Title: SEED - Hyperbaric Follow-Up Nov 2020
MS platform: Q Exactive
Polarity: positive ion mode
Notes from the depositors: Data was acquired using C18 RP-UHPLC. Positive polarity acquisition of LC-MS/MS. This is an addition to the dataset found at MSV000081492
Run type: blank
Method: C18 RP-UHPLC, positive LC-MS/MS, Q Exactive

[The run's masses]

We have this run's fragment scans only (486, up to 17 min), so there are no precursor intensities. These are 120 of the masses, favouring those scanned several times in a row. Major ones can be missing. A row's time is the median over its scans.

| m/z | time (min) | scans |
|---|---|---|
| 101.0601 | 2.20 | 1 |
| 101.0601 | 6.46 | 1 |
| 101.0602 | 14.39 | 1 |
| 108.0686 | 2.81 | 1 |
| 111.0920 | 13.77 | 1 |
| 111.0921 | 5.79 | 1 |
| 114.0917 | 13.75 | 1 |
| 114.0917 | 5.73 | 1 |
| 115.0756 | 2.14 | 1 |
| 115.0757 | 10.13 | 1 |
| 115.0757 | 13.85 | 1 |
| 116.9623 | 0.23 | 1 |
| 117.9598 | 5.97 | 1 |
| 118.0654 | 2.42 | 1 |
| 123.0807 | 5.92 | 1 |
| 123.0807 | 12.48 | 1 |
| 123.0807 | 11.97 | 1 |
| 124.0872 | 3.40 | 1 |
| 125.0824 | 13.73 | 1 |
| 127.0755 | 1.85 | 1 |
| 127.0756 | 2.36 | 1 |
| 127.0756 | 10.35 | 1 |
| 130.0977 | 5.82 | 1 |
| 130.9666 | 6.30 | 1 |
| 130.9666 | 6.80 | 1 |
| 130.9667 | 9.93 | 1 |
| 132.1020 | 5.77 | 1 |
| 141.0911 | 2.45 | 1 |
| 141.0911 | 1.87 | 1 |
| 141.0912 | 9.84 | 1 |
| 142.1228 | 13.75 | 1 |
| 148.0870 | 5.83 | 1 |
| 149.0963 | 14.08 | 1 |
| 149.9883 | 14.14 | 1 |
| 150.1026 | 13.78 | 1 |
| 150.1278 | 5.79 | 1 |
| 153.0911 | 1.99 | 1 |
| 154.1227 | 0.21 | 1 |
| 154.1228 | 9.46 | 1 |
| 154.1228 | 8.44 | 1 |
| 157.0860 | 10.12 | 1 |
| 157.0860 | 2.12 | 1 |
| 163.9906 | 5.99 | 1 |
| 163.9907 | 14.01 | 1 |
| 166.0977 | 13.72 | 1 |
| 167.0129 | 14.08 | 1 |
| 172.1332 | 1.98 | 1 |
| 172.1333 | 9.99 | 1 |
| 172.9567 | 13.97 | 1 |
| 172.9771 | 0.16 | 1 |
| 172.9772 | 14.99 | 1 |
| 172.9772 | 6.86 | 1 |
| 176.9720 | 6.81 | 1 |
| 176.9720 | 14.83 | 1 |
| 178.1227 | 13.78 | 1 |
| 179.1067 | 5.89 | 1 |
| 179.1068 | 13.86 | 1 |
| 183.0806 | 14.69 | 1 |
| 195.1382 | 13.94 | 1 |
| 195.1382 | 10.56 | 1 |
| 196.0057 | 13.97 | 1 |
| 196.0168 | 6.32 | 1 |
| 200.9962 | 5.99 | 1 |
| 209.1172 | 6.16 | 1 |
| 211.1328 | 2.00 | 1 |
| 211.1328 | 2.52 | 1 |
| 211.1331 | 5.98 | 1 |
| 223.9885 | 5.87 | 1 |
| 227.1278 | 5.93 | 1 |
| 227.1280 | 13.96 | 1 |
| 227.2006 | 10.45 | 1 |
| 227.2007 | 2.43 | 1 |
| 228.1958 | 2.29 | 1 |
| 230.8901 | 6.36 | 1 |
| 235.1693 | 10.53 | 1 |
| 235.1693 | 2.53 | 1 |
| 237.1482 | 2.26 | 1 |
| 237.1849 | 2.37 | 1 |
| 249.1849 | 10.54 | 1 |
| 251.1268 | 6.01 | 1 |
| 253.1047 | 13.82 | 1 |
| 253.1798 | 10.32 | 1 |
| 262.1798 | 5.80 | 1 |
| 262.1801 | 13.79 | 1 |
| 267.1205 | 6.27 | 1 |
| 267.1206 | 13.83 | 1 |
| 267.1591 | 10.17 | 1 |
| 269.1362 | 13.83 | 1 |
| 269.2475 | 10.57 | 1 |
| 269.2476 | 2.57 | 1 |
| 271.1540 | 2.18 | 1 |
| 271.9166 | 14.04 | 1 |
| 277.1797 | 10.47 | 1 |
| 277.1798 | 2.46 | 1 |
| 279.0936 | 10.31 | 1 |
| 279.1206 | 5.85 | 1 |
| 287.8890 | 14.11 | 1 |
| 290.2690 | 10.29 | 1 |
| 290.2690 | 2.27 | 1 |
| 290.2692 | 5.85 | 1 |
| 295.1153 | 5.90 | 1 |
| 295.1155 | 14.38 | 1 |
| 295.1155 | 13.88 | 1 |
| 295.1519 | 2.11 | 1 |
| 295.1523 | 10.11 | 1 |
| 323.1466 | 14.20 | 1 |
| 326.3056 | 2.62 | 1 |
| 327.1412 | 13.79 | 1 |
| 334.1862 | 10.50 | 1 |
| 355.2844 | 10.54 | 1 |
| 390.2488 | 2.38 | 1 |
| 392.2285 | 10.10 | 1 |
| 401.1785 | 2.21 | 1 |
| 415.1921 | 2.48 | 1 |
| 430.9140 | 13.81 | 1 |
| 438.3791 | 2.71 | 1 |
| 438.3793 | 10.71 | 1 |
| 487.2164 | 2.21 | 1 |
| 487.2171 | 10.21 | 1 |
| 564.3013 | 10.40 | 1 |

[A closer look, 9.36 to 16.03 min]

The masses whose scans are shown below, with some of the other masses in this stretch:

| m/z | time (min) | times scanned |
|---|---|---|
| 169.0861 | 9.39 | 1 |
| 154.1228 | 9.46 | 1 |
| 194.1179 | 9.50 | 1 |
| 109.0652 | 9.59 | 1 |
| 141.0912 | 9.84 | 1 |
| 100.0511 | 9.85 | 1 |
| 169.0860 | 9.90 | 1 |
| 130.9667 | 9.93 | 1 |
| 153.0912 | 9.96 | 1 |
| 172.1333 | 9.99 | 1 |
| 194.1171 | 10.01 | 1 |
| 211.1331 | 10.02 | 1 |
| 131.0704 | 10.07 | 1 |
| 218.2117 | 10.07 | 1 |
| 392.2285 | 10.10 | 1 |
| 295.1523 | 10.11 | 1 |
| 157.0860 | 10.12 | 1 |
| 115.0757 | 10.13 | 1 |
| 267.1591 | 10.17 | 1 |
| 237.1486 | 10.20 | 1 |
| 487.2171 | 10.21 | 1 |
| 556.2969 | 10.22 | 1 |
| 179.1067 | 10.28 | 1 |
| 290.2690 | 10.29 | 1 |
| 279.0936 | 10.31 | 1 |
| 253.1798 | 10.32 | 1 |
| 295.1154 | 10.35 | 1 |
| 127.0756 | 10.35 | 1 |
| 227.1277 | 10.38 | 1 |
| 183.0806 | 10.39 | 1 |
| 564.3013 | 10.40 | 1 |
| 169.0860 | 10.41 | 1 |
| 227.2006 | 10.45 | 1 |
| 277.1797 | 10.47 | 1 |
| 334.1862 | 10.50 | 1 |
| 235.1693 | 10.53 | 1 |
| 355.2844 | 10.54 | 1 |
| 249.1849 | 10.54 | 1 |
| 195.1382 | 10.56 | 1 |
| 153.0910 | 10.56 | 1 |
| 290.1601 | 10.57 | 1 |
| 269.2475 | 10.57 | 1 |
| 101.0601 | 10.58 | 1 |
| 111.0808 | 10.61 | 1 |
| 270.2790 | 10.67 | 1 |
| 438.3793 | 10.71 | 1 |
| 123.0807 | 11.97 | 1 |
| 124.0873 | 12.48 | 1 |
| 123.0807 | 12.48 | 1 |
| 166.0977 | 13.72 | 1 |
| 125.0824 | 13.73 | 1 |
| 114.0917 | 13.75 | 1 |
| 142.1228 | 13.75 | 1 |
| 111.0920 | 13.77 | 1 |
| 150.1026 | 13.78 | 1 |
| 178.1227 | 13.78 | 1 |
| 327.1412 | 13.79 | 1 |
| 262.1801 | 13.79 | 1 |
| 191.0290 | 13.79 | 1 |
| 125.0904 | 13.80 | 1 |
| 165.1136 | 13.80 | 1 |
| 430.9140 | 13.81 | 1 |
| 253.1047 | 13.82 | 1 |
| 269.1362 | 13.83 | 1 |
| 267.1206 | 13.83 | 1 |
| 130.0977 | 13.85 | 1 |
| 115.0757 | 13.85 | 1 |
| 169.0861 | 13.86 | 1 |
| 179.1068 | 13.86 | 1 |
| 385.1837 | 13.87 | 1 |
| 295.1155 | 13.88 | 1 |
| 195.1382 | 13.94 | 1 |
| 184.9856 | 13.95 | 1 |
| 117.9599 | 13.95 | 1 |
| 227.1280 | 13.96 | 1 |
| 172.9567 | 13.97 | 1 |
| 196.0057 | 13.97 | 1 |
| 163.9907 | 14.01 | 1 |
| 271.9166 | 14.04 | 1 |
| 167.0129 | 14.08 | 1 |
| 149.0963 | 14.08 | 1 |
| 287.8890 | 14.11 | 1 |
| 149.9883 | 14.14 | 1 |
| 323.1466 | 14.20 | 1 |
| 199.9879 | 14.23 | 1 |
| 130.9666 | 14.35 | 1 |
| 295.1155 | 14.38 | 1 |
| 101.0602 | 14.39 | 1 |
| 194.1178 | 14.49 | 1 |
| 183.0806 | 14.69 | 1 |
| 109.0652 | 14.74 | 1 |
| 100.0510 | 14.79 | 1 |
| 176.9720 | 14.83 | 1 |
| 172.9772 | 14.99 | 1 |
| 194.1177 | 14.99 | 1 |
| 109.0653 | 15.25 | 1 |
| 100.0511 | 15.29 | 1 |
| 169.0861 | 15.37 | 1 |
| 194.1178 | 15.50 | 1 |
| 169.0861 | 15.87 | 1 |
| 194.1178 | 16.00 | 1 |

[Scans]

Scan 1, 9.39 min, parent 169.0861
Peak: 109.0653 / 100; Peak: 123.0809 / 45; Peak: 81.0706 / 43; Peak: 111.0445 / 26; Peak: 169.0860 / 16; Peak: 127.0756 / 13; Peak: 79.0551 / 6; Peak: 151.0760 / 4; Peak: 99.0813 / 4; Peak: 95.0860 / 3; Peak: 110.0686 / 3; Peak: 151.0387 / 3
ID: Likely formula C9H12O3 ([M+H]+, ion C9H13O3+). (p = 0.96).
Assigned peaks: 169.0860: precursor; 127.0756: C7H11O2+; 123.0809: C8H11O+; 111.0445: C6H7O2+; 109.0653: C7H9O+; 81.0706: C6H9+; 79.0551: C6H7+
Candidates for C9H12O3 [M+H]+, with the chance of each: 3-methyl-2-(3-oxobutyl)-2H-furan-5-one, CC(=O)CCC1OC(=O)C=C1C: 23%; 3,5-dimethyl-5-(2-oxopropyl)furan-2-one, CC(=O)CC1(C)C=C(C)C(=O)O1: 10%; CC(=O)CCC1=C(C)COC1=O (in silico): 5%; none of these: 62%

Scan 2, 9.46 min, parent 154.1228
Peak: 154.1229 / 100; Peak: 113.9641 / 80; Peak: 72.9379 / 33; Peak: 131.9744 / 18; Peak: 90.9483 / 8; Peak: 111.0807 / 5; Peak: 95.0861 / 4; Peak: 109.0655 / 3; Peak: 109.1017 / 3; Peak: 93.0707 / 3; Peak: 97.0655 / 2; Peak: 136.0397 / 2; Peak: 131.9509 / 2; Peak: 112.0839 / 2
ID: Composition C9H16NO+; not identified further. Some main peaks are unassigned, so the spectrum may be mixed.

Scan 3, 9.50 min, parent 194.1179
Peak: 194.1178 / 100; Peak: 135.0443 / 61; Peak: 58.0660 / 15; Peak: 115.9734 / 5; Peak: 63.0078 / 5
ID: Likely formula C11H15NO2 ([M+H]+, ion C11H16NO2+). (p = 0.90).
Assigned peaks: 194.1178: precursor; 135.0443: C8H7O2+; 58.0660: C3H8N+
Candidates for C11H15NO2 [M+H]+, with the chance of each: 1,3-Benzodioxolylbutanamine, CCC(N)Cc1ccc2c(c1)OCO2: 13%; CNC(C)Cc1cccc(C(=O)O)c1 (in silico): 5%; 3-[[ethyl(methyl)amino]methyl]benzoic acid, CCN(C)Cc1cccc(C(=O)O)c1: 4%; none of these: 78%

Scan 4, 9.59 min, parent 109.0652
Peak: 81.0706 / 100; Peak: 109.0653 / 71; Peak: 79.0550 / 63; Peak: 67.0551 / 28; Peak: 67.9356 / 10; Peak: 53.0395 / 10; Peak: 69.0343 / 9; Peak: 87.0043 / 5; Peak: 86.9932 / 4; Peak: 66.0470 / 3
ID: Composition C7H9O+; not identified further. (p = 1.00).
Assigned peaks: 109.0653: precursor; 81.0706: C6H9+; 79.0550: C6H7+; 69.0343: C4H5O+; 67.0551: C5H7+; 53.0395: C4H5+

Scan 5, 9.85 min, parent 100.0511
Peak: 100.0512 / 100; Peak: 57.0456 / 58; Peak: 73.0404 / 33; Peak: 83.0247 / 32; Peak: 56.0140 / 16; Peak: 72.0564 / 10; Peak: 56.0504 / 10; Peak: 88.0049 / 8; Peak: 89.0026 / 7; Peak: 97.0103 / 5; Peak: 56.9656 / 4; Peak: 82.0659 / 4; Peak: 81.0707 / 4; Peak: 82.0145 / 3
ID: Likely formula C3H5N3O ([M+H]+, ion C3H6N3O+). (p = 0.92).
Assigned peaks: 100.0512: precursor; 83.0247: C3H3N2O+; 73.0404: C2H5N2O+; 57.0456: C2H5N2+; 56.0140: C2H2NO+

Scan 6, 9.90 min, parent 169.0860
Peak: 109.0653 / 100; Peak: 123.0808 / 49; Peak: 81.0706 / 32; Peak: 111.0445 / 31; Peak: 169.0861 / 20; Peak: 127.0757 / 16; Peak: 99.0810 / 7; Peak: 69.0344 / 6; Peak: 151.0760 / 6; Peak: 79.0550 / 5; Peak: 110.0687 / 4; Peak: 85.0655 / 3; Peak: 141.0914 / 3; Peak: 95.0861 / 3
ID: Likely formula C9H12O3 ([M+H]+, ion C9H13O3+). (p = 0.81).
Assigned peaks: 169.0861: precursor; 151.0760: C9H11O2+; 127.0757: C7H11O2+; 123.0808: C8H11O+; 111.0445: C6H7O2+; 109.0653: C7H9O+; 99.0810: C6H11O+; 81.0706: C6H9+; 79.0550: C6H7+; 69.0344: C4H5O+
Candidates for C9H12O3 [M+H]+, with the chance of each: 3-methyl-2-(3-oxobutyl)-2H-furan-5-one, CC(=O)CCC1OC(=O)C=C1C: 9%; 3,5-dimethyl-5-(2-oxopropyl)furan-2-one, CC(=O)CC1(C)C=C(C)C(=O)O1: 5%; CC(=O)CCC1=C(C)COC1=O (in silico): 4%; none of these: 82%

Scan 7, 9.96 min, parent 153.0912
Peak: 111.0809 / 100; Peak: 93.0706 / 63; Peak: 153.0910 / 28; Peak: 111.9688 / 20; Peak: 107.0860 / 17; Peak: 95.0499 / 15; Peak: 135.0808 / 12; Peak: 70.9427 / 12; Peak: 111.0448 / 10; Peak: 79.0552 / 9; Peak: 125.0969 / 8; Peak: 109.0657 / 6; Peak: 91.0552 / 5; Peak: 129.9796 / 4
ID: Composition C9H13O2+; not identified further. (p = 0.99).
Assigned peaks: 153.0910: precursor; 135.0808: C9H11O+; 125.0969: C8H13O+; 111.0809: C7H11O+; 111.0448: C6H7O2+; 109.0657: C7H9O+; 107.0860: C8H11+; 95.0499: C6H7O+; 93.0706: C7H9+; 91.0552: C7H7+; 79.0552: C6H7+

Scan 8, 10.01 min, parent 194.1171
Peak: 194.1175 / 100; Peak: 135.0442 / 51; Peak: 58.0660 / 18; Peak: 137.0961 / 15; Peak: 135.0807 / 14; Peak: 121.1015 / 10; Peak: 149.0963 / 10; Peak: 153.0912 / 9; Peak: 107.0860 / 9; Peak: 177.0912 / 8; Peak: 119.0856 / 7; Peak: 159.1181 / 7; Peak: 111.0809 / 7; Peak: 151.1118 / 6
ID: Likely formula C11H15NO2 ([M+H]+, ion C11H16NO2+). (p = 0.85).
Assigned peaks: 194.1175: precursor; 177.0912: C11H13O2+; 153.0912: C9H13O2+; 151.1118: C10H15O+; 149.0963: C10H13O+; 137.0961: C9H13O+; 135.0807: C9H11O+; 135.0442: C8H7O2+; 121.1015: C9H13+; 119.0856: C9H11+; 111.0809: C7H11O+; 107.0860: C8H11+; 58.0660: C3H8N+
Candidates for C11H15NO2 [M+H]+, with the chance of each: 3,4-Methylenedioxy-N-methylamphetamine (MDMA), CNC(C)Cc1ccc2c(c1)OCO2: 16%; 1,3-Benzodioxolylbutanamine, CCC(N)Cc1ccc2c(c1)OCO2: 7%; none of these: 77%

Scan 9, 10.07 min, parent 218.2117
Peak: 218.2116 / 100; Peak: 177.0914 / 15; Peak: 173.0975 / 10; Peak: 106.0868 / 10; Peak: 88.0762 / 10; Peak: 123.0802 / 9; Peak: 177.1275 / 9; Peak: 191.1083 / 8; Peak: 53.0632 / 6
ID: Best ion formula, uncertain: C12H28NO2+.

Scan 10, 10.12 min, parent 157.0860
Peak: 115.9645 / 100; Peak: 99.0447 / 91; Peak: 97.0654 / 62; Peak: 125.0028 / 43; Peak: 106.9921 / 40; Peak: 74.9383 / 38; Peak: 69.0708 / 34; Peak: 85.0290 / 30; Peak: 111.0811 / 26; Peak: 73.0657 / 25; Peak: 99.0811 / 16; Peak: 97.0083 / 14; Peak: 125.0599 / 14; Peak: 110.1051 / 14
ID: Composition C8H13O3+; not identified further. (p = 0.99).
Assigned peaks: 125.0599: C7H9O2+; 111.0811: C7H11O+; 99.0811: C6H11O+; 99.0447: C5H7O2+; 97.0654: C6H9O+; 85.0290: C4H5O2+; 73.0657: C4H9O+; 69.0708: C5H9+
Candidates for C8H12O3 [M+H]+, with the chance of each: 4-hydroxy-6-methoxyhepta-3,5-dien-2-one, COC(C)=CC(O)=CC(C)=O: 15%; none of these: 85%

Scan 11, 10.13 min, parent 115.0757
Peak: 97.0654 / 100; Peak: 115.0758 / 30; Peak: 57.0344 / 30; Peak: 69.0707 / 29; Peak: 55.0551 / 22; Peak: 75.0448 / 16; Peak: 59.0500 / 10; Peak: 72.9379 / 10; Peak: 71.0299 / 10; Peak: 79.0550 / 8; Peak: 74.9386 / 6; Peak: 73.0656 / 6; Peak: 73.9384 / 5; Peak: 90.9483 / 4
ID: Likely formula C6H10O2 ([M+H]+, ion C6H11O2+). (p = 0.97).
Assigned peaks: 115.0758: precursor; 97.0654: C6H9O+; 79.0550: C6H7+; 75.0448: C3H7O2+; 73.0656: C4H9O+; 69.0707: C5H9+; 59.0500: C3H7O+; 57.0344: C3H5O+; 55.0551: C4H7+
Candidates for C6H10O2 [M+H]+, with the chance of each: Hexane-2,5-dione, CC(=O)CCC(C)=O: 5%; 4-hydroxyhex-4-en-2-one, CC=C(O)CC(C)=O: 5%; 1-prop-1-en-2-yloxypropan-2-one, C=C(C)OCC(C)=O: 4%; none of these: 86%

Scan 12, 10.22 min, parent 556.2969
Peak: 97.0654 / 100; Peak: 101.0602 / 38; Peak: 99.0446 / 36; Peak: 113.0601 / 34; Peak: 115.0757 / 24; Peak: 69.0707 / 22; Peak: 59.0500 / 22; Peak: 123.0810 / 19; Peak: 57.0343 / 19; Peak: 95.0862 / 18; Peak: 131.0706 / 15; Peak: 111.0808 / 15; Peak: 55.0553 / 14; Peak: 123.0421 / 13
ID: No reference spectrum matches. Tentative formulas, best first: C24H46NO13+, score 0.67. The first would be C24H42O13 as [M+NH4]+. Under C24H46NO13+: fragments: 131.0706 C6H11O3+, 123.0810 C8H11O+, 115.0757 C6H11O2+, 113.0601 C6H9O2+, 111.0808 C7H11O+, 101.0602 C5H9O2+, 99.0446 C5H7O2+, 97.0654 C6H9O+, 95.0862 C7H11+, 69.0707 C5H9+, 59.0500 C3H7O+, 57.0343 C3H5O+, 55.0553 C4H7+.

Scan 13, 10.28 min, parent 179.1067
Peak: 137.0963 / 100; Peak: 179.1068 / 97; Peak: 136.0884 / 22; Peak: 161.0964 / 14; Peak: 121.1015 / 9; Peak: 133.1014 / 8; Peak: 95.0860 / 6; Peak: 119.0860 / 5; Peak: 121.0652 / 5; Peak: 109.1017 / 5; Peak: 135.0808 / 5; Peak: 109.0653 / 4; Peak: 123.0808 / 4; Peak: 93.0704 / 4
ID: Composition C11H15O2+; not identified further. (p = 1.00). Likely class: Organooxygen compounds.
Assigned peaks: 179.1068: precursor; 161.0964: C11H13O+; 137.0963: C9H13O+; 136.0884: C9H12O+•; 135.0808: C9H11O+; 133.1014: C10H13+; 121.1015: C9H13+; 121.0652: C8H9O+; 119.0860: C9H11+; 109.1017: C8H13+; 109.0653: C7H9O+; 95.0860: C7H11+

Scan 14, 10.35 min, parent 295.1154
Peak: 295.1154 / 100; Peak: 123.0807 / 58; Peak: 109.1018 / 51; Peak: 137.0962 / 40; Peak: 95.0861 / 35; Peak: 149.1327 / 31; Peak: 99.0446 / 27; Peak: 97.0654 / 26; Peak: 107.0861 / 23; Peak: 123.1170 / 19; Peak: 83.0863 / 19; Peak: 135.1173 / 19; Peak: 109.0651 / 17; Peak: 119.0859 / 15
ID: Best ion formula, uncertain: C13H20NaO6+. (p = 0.76).
Assigned peaks: 295.1154: precursor; 149.1327: C11H17+; 137.0962: C9H13O+; 135.1173: C10H15+; 123.1170: C9H15+; 123.0807: C8H11O+; 119.0859: C9H11+; 109.1018: C8H13+; 109.0651: C7H9O+; 107.0861: C8H11+; 99.0446: C5H7O2+; 97.0654: C6H9O+; 95.0861: C7H11+; 83.0863: C6H11+

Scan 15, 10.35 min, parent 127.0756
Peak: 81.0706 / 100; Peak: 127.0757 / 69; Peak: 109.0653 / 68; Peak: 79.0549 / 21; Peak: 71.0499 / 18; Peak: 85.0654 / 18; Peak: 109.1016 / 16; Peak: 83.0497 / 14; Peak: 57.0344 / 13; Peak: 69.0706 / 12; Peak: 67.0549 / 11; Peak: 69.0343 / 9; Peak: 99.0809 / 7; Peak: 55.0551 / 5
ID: Likely formula C7H10O2 ([M+H]+, ion C7H11O2+). (p = 0.90).
Assigned peaks: 127.0757: precursor; 109.0653: C7H9O+; 99.0809: C6H11O+; 85.0654: C5H9O+; 83.0497: C5H7O+; 81.0706: C6H9+; 79.0549: C6H7+; 71.0499: C4H7O+; 69.0706: C5H9+; 69.0343: C4H5O+; 67.0549: C5H7+; 57.0344: C3H5O+; 55.0551: C4H7+

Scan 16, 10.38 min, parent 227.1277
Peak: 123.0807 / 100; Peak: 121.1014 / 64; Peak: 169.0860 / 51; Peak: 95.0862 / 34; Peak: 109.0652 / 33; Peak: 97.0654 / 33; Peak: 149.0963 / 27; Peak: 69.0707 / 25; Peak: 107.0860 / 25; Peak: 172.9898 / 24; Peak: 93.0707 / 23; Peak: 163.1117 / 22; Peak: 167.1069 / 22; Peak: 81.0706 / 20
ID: Likely formula C12H18O4 ([M+H]+, ion C12H19O4+). (p = 0.74).
Assigned peaks: 169.0860: C9H13O3+; 167.1069: C10H15O2+; 163.1117: C11H15O+; 149.0963: C10H13O+; 123.0807: C8H11O+; 121.1014: C9H13+; 109.0652: C7H9O+; 107.0860: C8H11+; 97.0654: C6H9O+; 95.0862: C7H11+; 93.0707: C7H9+; 81.0706: C6H9+; 69.0707: C5H9+

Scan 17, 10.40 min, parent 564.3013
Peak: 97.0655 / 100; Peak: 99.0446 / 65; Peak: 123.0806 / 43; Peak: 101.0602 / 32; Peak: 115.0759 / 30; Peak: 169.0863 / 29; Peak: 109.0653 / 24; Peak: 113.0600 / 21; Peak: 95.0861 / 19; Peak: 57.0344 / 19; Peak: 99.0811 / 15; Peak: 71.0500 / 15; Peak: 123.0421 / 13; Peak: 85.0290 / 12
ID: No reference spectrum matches. Tentative formulas, best first: C26H46NO12+, score 0.76. The first would be C26H42O12 as [M+NH4]+. Under C26H46NO12+: fragment formulas: 169.0863 C9H13O3+, 123.0806 C8H11O+, 115.0759 C6H11O2+, 113.0600 C6H9O2+, 109.0653 C7H9O+, 101.0602 C5H9O2+, 99.0811 C6H11O+, 99.0446 C5H7O2+, 97.0655 C6H9O+, 95.0861 C7H11+, 85.0290 C4H5O2+, 71.0500 C4H7O+, 57.0344 C3H5O+.

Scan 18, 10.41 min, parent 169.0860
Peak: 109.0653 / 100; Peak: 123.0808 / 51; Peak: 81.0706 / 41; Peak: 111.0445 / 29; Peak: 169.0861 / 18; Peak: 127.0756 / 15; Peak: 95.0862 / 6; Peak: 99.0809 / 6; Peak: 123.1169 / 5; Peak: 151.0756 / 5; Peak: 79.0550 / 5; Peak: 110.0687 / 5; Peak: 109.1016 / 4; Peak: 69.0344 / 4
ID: Composition C9H13O3+; not identified further. (p = 1.00).
Assigned peaks: 169.0861: precursor; 151.0756: C9H11O2+; 127.0756: C7H11O2+; 123.0808: C8H11O+; 111.0445: C6H7O2+; 109.0653: C7H9O+; 99.0809: C6H11O+; 95.0862: C7H11+; 81.0706: C6H9+; 79.0550: C6H7+

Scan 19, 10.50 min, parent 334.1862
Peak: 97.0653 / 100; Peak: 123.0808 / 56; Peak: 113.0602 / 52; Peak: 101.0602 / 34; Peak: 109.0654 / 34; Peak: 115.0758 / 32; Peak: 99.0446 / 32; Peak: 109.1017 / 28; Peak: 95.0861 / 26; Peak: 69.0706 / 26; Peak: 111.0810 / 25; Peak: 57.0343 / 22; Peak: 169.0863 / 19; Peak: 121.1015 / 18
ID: Likely formula C15H24O7 ([M+NH4]+, ion C15H28NO7+). (p = 0.89).
Assigned peaks: 169.0863: C9H13O3+; 123.0808: C8H11O+; 121.1015: C9H13+; 115.0758: C6H11O2+; 113.0602: C6H9O2+; 111.0810: C7H11O+; 109.1017: C8H13+; 109.0654: C7H9O+; 101.0602: C5H9O2+; 99.0446: C5H7O2+; 97.0653: C6H9O+; 95.0861: C7H11+; 69.0706: C5H9+; 57.0343: C3H5O+

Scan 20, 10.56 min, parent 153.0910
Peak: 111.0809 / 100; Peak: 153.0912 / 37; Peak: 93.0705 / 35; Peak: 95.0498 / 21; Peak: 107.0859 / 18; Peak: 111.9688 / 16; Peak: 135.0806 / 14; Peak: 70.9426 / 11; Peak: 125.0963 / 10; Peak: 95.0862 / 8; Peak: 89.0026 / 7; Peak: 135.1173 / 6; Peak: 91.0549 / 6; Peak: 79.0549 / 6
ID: Composition C9H13O2+; not identified further. (p = 1.00).
Assigned peaks: 153.0912: precursor; 135.0806: C9H11O+; 125.0963: C8H13O+; 111.0809: C7H11O+; 107.0859: C8H11+; 95.0862: C7H11+; 95.0498: C6H7O+; 93.0705: C7H9+; 91.0549: C7H7+; 79.0549: C6H7+

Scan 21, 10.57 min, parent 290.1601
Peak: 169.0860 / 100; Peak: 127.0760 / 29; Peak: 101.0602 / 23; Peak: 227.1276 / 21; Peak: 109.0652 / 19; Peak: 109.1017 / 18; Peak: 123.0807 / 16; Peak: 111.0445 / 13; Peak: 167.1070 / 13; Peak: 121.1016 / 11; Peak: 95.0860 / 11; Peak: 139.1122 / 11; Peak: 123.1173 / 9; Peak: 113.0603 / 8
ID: Likely formula C13H20O6 ([M+NH4]+, ion C13H24NO6+). (p = 0.89).
Assigned peaks: 227.1276: C12H19O4+; 169.0860: C9H13O3+; 167.1070: C10H15O2+; 139.1122: C9H15O+; 127.0760: C7H11O2+; 123.1173: C9H15+; 123.0807: C8H11O+; 121.1016: C9H13+; 113.0603: C6H9O2+; 111.0445: C6H7O2+; 109.1017: C8H13+; 109.0652: C7H9O+; 101.0602: C5H9O2+; 95.0860: C7H11+
Candidates for C13H20O6 [M+NH4]+, with the chance of each: 6,8-dioxotridecanedioic acid, O=C(O)CCCCC(=O)CC(=O)CCCCC(=O)O: 5%; CCC1CC(=O)OC(C)CC(=O)OC(C)CC(=O)O1: 3%; CC(C)(CC(=O)CC(=O)CC(C)(C)C(=O)O)C(=O)O (in silico): 3%; none of these: 89%

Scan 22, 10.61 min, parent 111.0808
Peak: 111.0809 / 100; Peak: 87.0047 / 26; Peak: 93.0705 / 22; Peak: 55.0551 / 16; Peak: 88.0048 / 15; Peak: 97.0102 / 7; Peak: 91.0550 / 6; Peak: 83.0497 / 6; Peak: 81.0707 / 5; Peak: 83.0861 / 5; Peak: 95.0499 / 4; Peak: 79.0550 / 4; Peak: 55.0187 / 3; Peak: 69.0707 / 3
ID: Likely formula C7H10O ([M+H]+, ion C7H11O+). (p = 0.79).
Assigned peaks: 111.0809: precursor; 95.0499: C6H7O+; 93.0705: C7H9+; 83.0861: C6H11+; 83.0497: C5H7O+; 81.0707: C6H9+; 79.0550: C6H7+; 69.0707: C5H9+; 55.0551: C4H7+; 55.0187: C3H3O+

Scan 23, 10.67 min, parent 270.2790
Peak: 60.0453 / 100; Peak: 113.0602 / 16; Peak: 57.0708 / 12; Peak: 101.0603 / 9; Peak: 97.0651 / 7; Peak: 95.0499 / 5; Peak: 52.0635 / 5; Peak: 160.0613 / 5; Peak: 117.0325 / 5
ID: Best ion formula, uncertain: C17H36NO+. (p = 0.63).
Assigned peaks: 97.0651: C6H9O+; 60.0453: C2H6NO+; 57.0708: C4H9+
Candidates for C17H35NO [M+H]+, with the chance of each: Capsi-amide, CC(=O)NCCCCCCCCCCCCC(C)C: 10%; none of these: 90%

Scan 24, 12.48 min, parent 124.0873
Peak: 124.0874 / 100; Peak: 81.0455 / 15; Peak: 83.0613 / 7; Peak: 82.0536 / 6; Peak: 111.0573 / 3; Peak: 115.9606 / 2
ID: Best ion formula, uncertain: C6H10N3+. (p = 0.89).
Assigned peaks: 124.0874: precursor; 83.0613: C4H7N2+; 81.0455: C4H5N2+

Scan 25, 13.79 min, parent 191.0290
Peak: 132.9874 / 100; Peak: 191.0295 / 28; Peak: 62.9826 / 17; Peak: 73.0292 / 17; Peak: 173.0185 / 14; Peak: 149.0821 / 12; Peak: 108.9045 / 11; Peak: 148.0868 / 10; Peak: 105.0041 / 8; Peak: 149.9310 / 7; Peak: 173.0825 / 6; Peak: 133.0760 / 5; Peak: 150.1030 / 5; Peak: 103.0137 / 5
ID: Reads as inorganic or metal-containing ion. (p = 0.80)

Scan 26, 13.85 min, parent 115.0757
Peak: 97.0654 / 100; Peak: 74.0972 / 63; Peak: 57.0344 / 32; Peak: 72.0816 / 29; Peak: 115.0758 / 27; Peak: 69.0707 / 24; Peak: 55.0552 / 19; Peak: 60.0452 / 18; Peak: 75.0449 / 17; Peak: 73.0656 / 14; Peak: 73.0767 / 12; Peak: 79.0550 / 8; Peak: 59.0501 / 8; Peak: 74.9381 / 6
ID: Likely formula C6H10O2 ([M+H]+, ion C6H11O2+). (p = 0.93).
Assigned peaks: 115.0758: precursor; 97.0654: C6H9O+; 79.0550: C6H7+; 75.0449: C3H7O2+; 73.0656: C4H9O+; 69.0707: C5H9+; 59.0501: C3H7O+; 57.0344: C3H5O+; 55.0552: C4H7+
Candidates for C6H10O2 [M+H]+, with the chance of each: Hexane-2,5-dione, CC(=O)CCC(C)=O: 9%; 4-hydroxyhex-4-en-2-one, CC=C(O)CC(C)=O: 8%; 1-prop-1-en-2-yloxypropan-2-one, C=C(C)OCC(C)=O: 4%; none of these: 79%

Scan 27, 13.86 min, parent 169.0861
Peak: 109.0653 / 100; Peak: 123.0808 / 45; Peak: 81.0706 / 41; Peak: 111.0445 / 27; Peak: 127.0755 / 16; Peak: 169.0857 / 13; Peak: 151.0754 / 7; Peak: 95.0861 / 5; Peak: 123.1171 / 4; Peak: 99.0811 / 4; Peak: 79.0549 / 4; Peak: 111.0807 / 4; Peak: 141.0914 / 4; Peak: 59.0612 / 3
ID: Composition C9H13O3+; not identified further. (p = 1.00).
Assigned peaks: 169.0857: precursor; 151.0754: C9H11O2+; 127.0755: C7H11O2+; 123.0808: C8H11O+; 111.0445: C6H7O2+; 109.0653: C7H9O+; 95.0861: C7H11+; 81.0706: C6H9+

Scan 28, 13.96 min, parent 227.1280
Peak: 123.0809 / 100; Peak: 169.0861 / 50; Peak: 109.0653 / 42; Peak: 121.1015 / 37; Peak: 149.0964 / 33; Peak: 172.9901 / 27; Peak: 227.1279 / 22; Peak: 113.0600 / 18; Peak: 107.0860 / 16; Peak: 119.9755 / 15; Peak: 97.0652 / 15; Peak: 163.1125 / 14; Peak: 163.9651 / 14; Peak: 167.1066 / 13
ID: Likely formula C12H18O4 ([M+H]+, ion C12H19O4+). (p = 0.83).
Assigned peaks: 227.1279: precursor; 169.0861: C9H13O3+; 167.1066: C10H15O2+; 163.1125: C11H15O+; 149.0964: C10H13O+; 123.0809: C8H11O+; 121.1015: C9H13+; 113.0600: C6H9O2+; 109.0653: C7H9O+; 107.0860: C8H11+; 97.0652: C6H9O+

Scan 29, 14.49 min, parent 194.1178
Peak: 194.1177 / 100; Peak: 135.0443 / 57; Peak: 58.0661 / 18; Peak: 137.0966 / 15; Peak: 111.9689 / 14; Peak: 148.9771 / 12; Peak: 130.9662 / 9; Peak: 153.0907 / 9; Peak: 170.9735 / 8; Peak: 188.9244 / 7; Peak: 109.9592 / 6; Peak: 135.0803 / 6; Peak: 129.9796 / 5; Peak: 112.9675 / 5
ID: Likely formula C11H15NO2 ([M+H]+, ion C11H16NO2+). (p = 0.94).
Assigned peaks: 194.1177: precursor; 153.0907: C9H13O2+; 137.0966: C9H13O+; 135.0803: C9H11O+; 135.0443: C8H7O2+; 58.0661: C3H8N+

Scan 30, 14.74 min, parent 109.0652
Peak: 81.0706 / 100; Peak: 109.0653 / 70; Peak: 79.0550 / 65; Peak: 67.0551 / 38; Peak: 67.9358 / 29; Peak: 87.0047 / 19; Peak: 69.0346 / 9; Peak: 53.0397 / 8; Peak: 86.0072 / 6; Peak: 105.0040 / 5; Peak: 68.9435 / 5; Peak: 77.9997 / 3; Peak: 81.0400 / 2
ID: Composition C7H9O+; not identified further. (p = 1.00).
Assigned peaks: 109.0653: precursor; 81.0706: C6H9+; 79.0550: C6H7+; 69.0346: C4H5O+; 67.0551: C5H7+; 53.0397: C4H5+

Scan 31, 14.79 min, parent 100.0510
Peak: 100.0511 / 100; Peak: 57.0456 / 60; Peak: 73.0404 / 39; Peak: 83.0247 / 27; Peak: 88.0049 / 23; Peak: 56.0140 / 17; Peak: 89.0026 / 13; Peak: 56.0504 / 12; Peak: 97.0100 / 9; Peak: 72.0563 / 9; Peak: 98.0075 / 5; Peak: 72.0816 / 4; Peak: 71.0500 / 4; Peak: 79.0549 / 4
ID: Likely formula C3H5N3O ([M+H]+, ion C3H6N3O+). (p = 0.91).
Assigned peaks: 100.0511: precursor; 83.0247: C3H3N2O+; 73.0404: C2H5N2O+; 57.0456: C2H5N2+; 56.0140: C2H2NO+

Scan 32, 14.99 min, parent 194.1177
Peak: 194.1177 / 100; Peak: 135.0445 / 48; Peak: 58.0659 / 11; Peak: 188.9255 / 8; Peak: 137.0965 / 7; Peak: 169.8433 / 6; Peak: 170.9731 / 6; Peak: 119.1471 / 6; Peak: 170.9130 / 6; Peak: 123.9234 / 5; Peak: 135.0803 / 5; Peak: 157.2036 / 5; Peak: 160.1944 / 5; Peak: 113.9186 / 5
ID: Likely formula C11H15NO2 ([M+H]+, ion C11H16NO2+). (p = 0.95).
Assigned peaks: 194.1177: precursor; 137.0965: C9H13O+; 135.0803: C9H11O+; 135.0445: C8H7O2+; 58.0659: C3H8N+
Candidates for C11H15NO2 [M+H]+, with the chance of each: 1,3-Benzodioxolylbutanamine, CCC(N)Cc1ccc2c(c1)OCO2: 9%; CCC(N)Cc1ccc2cc1OCO2: 5%; CNC(C)Cc1cccc(C(=O)O)c1 (in silico): 4%; none of these: 82%

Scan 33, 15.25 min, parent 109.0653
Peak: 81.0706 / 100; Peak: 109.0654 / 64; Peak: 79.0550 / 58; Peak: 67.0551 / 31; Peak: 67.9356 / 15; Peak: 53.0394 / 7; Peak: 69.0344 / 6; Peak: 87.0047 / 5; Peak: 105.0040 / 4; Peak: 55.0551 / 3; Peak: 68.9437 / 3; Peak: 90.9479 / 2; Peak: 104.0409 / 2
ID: Composition C7H9O+; not identified further. (p = 1.00).
Assigned peaks: 109.0654: precursor; 81.0706: C6H9+; 79.0550: C6H7+; 69.0344: C4H5O+; 67.0551: C5H7+; 53.0394: C4H5+

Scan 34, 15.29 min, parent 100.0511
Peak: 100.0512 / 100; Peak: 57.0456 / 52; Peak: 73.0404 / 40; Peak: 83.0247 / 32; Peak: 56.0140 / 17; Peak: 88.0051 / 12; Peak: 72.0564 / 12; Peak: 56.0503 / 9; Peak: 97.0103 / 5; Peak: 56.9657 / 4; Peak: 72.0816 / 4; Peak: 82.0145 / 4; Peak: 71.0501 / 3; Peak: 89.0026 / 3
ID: Likely formula C3H5N3O ([M+H]+, ion C3H6N3O+). (p = 0.92).
Assigned peaks: 100.0512: precursor; 83.0247: C3H3N2O+; 73.0404: C2H5N2O+; 57.0456: C2H5N2+; 56.0140: C2H2NO+

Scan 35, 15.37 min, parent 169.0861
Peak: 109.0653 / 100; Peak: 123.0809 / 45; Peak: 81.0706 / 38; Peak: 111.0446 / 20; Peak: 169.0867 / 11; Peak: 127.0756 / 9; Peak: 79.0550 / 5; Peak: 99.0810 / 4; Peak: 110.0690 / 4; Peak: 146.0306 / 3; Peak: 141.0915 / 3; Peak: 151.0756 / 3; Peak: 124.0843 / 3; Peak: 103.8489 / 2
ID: Likely formula C9H12O3 ([M+H]+, ion C9H13O3+). (p = 0.82).
Assigned peaks: 169.0867: precursor; 127.0756: C7H11O2+; 123.0809: C8H11O+; 111.0446: C6H7O2+; 109.0653: C7H9O+; 99.0810: C6H11O+; 81.0706: C6H9+; 79.0550: C6H7+
Candidates for C9H12O3 [M+H]+, with the chance of each: 3-methyl-2-(3-oxobutyl)-2H-furan-5-one, CC(=O)CCC1OC(=O)C=C1C: 9%; 3,5-dimethyl-5-(2-oxopropyl)furan-2-one, CC(=O)CC1(C)C=C(C)C(=O)O1: 5%; CC(=O)CCC1=C(C)COC1=O (in silico): 4%; none of these: 82%

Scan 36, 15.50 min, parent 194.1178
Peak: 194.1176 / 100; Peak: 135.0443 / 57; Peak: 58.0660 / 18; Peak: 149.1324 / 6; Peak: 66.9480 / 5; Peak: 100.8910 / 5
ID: Likely formula C11H15NO2 ([M+H]+, ion C11H16NO2+). (p = 0.91).
Assigned peaks: 194.1176: precursor; 135.0443: C8H7O2+; 58.0660: C3H8N+
Candidates for C11H15NO2 [M+H]+, with the chance of each: 1,3-Benzodioxolylbutanamine, CCC(N)Cc1ccc2c(c1)OCO2: 18%; 3-[[ethyl(methyl)amino]methyl]benzoic acid, CCN(C)Cc1cccc(C(=O)O)c1: 4%; CNC(C)Cc1cccc(C(=O)O)c1 (in silico): 3%; none of these: 75%

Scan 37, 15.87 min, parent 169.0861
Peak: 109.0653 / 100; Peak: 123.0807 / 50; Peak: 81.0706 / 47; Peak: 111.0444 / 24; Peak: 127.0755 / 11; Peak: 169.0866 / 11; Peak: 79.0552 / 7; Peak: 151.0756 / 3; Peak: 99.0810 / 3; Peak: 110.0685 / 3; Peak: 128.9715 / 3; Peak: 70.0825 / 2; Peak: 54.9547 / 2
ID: Likely formula C9H12O3 ([M+H]+, ion C9H13O3+). (p = 0.96).
Assigned peaks: 169.0866: precursor; 127.0755: C7H11O2+; 123.0807: C8H11O+; 111.0444: C6H7O2+; 109.0653: C7H9O+; 81.0706: C6H9+; 79.0552: C6H7+
Candidates for C9H12O3 [M+H]+, with the chance of each: 3-methyl-2-(3-oxobutyl)-2H-furan-5-one, CC(=O)CCC1OC(=O)C=C1C: 23%; 3,5-dimethyl-5-(2-oxopropyl)furan-2-one, CC(=O)CC1(C)C=C(C)C(=O)O1: 10%; CC(=O)CCC1=C(C)COC1=O (in silico): 5%; none of these: 62%

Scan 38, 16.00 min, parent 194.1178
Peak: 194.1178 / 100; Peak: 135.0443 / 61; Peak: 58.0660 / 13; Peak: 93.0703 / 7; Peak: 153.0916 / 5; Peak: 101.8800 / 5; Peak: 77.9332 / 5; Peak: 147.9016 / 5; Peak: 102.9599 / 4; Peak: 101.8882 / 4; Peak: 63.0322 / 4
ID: Likely formula C11H15NO2 ([M+H]+, ion C11H16NO2+). (p = 0.95).
Assigned peaks: 194.1178: precursor; 153.0916: C9H13O2+; 135.0443: C8H7O2+; 93.0703: C7H9+; 58.0660: C3H8N+
Candidates for C11H15NO2 [M+H]+, with the chance of each: 1,3-Benzodioxolylbutanamine, CCC(N)Cc1ccc2c(c1)OCO2: 9%; CCC(N)Cc1ccc2cc1OCO2: 4%; CNC(C)Cc1cccc(C(=O)O)c1 (in silico): 4%; none of these: 83%

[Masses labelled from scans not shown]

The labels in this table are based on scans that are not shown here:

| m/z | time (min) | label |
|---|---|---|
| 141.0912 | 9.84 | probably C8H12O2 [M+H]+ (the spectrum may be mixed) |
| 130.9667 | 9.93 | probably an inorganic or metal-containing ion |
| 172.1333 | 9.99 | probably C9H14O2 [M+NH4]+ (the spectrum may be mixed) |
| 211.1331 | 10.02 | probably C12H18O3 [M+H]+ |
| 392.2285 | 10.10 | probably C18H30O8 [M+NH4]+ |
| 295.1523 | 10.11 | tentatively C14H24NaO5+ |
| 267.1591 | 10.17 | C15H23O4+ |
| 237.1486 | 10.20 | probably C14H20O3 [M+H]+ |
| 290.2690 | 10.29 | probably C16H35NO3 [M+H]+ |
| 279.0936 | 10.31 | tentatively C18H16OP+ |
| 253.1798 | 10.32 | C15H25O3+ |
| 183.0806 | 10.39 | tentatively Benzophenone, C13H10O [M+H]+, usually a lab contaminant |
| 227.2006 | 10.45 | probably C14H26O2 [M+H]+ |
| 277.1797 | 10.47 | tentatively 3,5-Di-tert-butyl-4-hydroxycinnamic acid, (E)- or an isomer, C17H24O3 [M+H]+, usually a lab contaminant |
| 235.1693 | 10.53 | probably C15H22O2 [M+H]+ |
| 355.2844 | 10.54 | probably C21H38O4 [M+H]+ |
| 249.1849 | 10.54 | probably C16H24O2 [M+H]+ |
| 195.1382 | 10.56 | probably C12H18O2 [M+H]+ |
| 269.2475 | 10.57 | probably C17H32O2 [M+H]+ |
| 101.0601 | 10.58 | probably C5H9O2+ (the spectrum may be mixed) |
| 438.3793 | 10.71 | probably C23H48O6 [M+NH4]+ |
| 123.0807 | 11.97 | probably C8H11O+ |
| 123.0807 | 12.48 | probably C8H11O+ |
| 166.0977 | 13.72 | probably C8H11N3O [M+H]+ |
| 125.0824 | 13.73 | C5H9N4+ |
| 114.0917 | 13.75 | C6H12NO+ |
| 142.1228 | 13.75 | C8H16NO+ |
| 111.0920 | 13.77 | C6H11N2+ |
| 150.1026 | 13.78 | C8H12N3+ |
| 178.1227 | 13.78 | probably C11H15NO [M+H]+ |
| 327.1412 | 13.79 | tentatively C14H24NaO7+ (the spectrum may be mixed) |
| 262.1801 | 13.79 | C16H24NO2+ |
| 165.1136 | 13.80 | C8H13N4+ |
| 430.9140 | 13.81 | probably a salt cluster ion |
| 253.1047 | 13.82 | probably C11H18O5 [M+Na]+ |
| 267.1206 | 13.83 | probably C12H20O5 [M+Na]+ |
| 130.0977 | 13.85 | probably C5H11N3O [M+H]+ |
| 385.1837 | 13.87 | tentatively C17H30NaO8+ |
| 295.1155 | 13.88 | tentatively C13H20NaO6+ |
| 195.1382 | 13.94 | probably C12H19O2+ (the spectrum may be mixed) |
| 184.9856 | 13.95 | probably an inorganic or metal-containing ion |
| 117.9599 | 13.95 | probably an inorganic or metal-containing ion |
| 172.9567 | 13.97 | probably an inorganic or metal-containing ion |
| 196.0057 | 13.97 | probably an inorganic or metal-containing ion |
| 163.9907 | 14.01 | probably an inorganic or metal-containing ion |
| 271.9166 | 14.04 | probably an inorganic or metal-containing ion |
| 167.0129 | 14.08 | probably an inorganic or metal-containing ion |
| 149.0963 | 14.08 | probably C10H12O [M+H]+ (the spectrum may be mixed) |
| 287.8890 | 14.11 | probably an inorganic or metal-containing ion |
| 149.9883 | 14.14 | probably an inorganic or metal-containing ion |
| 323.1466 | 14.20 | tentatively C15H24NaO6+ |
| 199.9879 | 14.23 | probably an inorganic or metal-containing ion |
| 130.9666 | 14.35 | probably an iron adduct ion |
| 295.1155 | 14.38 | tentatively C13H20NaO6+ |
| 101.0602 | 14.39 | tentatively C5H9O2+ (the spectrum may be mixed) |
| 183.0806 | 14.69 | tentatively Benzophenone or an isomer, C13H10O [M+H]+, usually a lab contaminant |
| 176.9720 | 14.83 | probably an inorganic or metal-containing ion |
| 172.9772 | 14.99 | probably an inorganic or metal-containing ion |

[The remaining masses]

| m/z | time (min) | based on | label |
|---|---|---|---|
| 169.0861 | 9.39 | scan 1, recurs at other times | probably C9H12O3 [M+H]+ (perhaps background, or a peak's tail) |
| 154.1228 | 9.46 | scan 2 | probably C9H16NO+ (the spectrum may be mixed) |
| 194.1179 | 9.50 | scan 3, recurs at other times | probably C11H15NO2 [M+H]+ (perhaps background, or a peak's tail) |
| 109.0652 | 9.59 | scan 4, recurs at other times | C7H9O+ (perhaps background, or a peak's tail) |
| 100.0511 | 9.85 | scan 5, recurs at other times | probably C3H5N3O [M+H]+ (perhaps background, or a peak's tail) |
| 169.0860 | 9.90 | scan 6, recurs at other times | probably C9H12O3 [M+H]+ (perhaps background, or a peak's tail) |
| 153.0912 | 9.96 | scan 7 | C9H13O2+ |
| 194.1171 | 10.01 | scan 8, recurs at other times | probably C11H15NO2 [M+H]+ (perhaps background, or a peak's tail) |
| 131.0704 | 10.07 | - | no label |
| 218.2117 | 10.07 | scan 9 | tentatively C12H28NO2+ |
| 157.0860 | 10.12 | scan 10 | C8H13O3+ |
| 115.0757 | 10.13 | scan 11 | probably C6H10O2 [M+H]+ |
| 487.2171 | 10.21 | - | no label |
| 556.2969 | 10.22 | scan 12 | no label |
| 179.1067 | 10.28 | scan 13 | C11H15O2+ |
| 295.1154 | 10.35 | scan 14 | tentatively C13H20NaO6+ |
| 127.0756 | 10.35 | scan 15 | probably C7H10O2 [M+H]+ |
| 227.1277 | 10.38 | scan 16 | probably C12H18O4 [M+H]+ |
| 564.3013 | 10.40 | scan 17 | no label |
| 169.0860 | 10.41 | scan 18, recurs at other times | C9H13O3+ (perhaps background, or a peak's tail) |
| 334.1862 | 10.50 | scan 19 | probably C15H24O7 [M+NH4]+ |
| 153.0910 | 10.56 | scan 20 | C9H13O2+ |
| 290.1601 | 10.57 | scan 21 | probably C13H20O6 [M+NH4]+ |
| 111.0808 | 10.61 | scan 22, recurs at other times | probably C7H10O [M+H]+ (perhaps background, or a peak's tail) |
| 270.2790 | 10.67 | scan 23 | tentatively C17H36NO+ |
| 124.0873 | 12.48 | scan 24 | tentatively C6H10N3+ |
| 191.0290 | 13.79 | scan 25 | probably an inorganic or metal-containing ion |
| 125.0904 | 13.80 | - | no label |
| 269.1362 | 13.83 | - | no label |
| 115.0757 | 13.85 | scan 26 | probably C6H10O2 [M+H]+ |
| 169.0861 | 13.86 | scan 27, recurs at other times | C9H13O3+ (perhaps background, or a peak's tail) |
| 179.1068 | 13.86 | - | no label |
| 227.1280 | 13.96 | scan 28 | probably C12H18O4 [M+H]+ |
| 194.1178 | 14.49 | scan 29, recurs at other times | probably C11H15NO2 [M+H]+ (perhaps background, or a peak's tail) |
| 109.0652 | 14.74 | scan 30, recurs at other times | C7H9O+ (perhaps background, or a peak's tail) |
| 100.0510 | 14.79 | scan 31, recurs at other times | probably C3H5N3O [M+H]+ (perhaps background, or a peak's tail) |
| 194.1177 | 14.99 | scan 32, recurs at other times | probably C11H15NO2 [M+H]+ (perhaps background, or a peak's tail) |
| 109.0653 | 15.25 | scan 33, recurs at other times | C7H9O+ (perhaps background, or a peak's tail) |
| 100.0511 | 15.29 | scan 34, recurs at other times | probably C3H5N3O [M+H]+ (perhaps background, or a peak's tail) |
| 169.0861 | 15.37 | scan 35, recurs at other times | probably C9H12O3 [M+H]+ (perhaps background, or a peak's tail) |
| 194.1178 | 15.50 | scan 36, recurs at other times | probably C11H15NO2 [M+H]+ (perhaps background, or a peak's tail) |
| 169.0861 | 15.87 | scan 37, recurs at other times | probably C9H12O3 [M+H]+ (perhaps background, or a peak's tail) |
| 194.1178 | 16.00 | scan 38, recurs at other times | probably C11H15NO2 [M+H]+ (perhaps background, or a peak's tail) |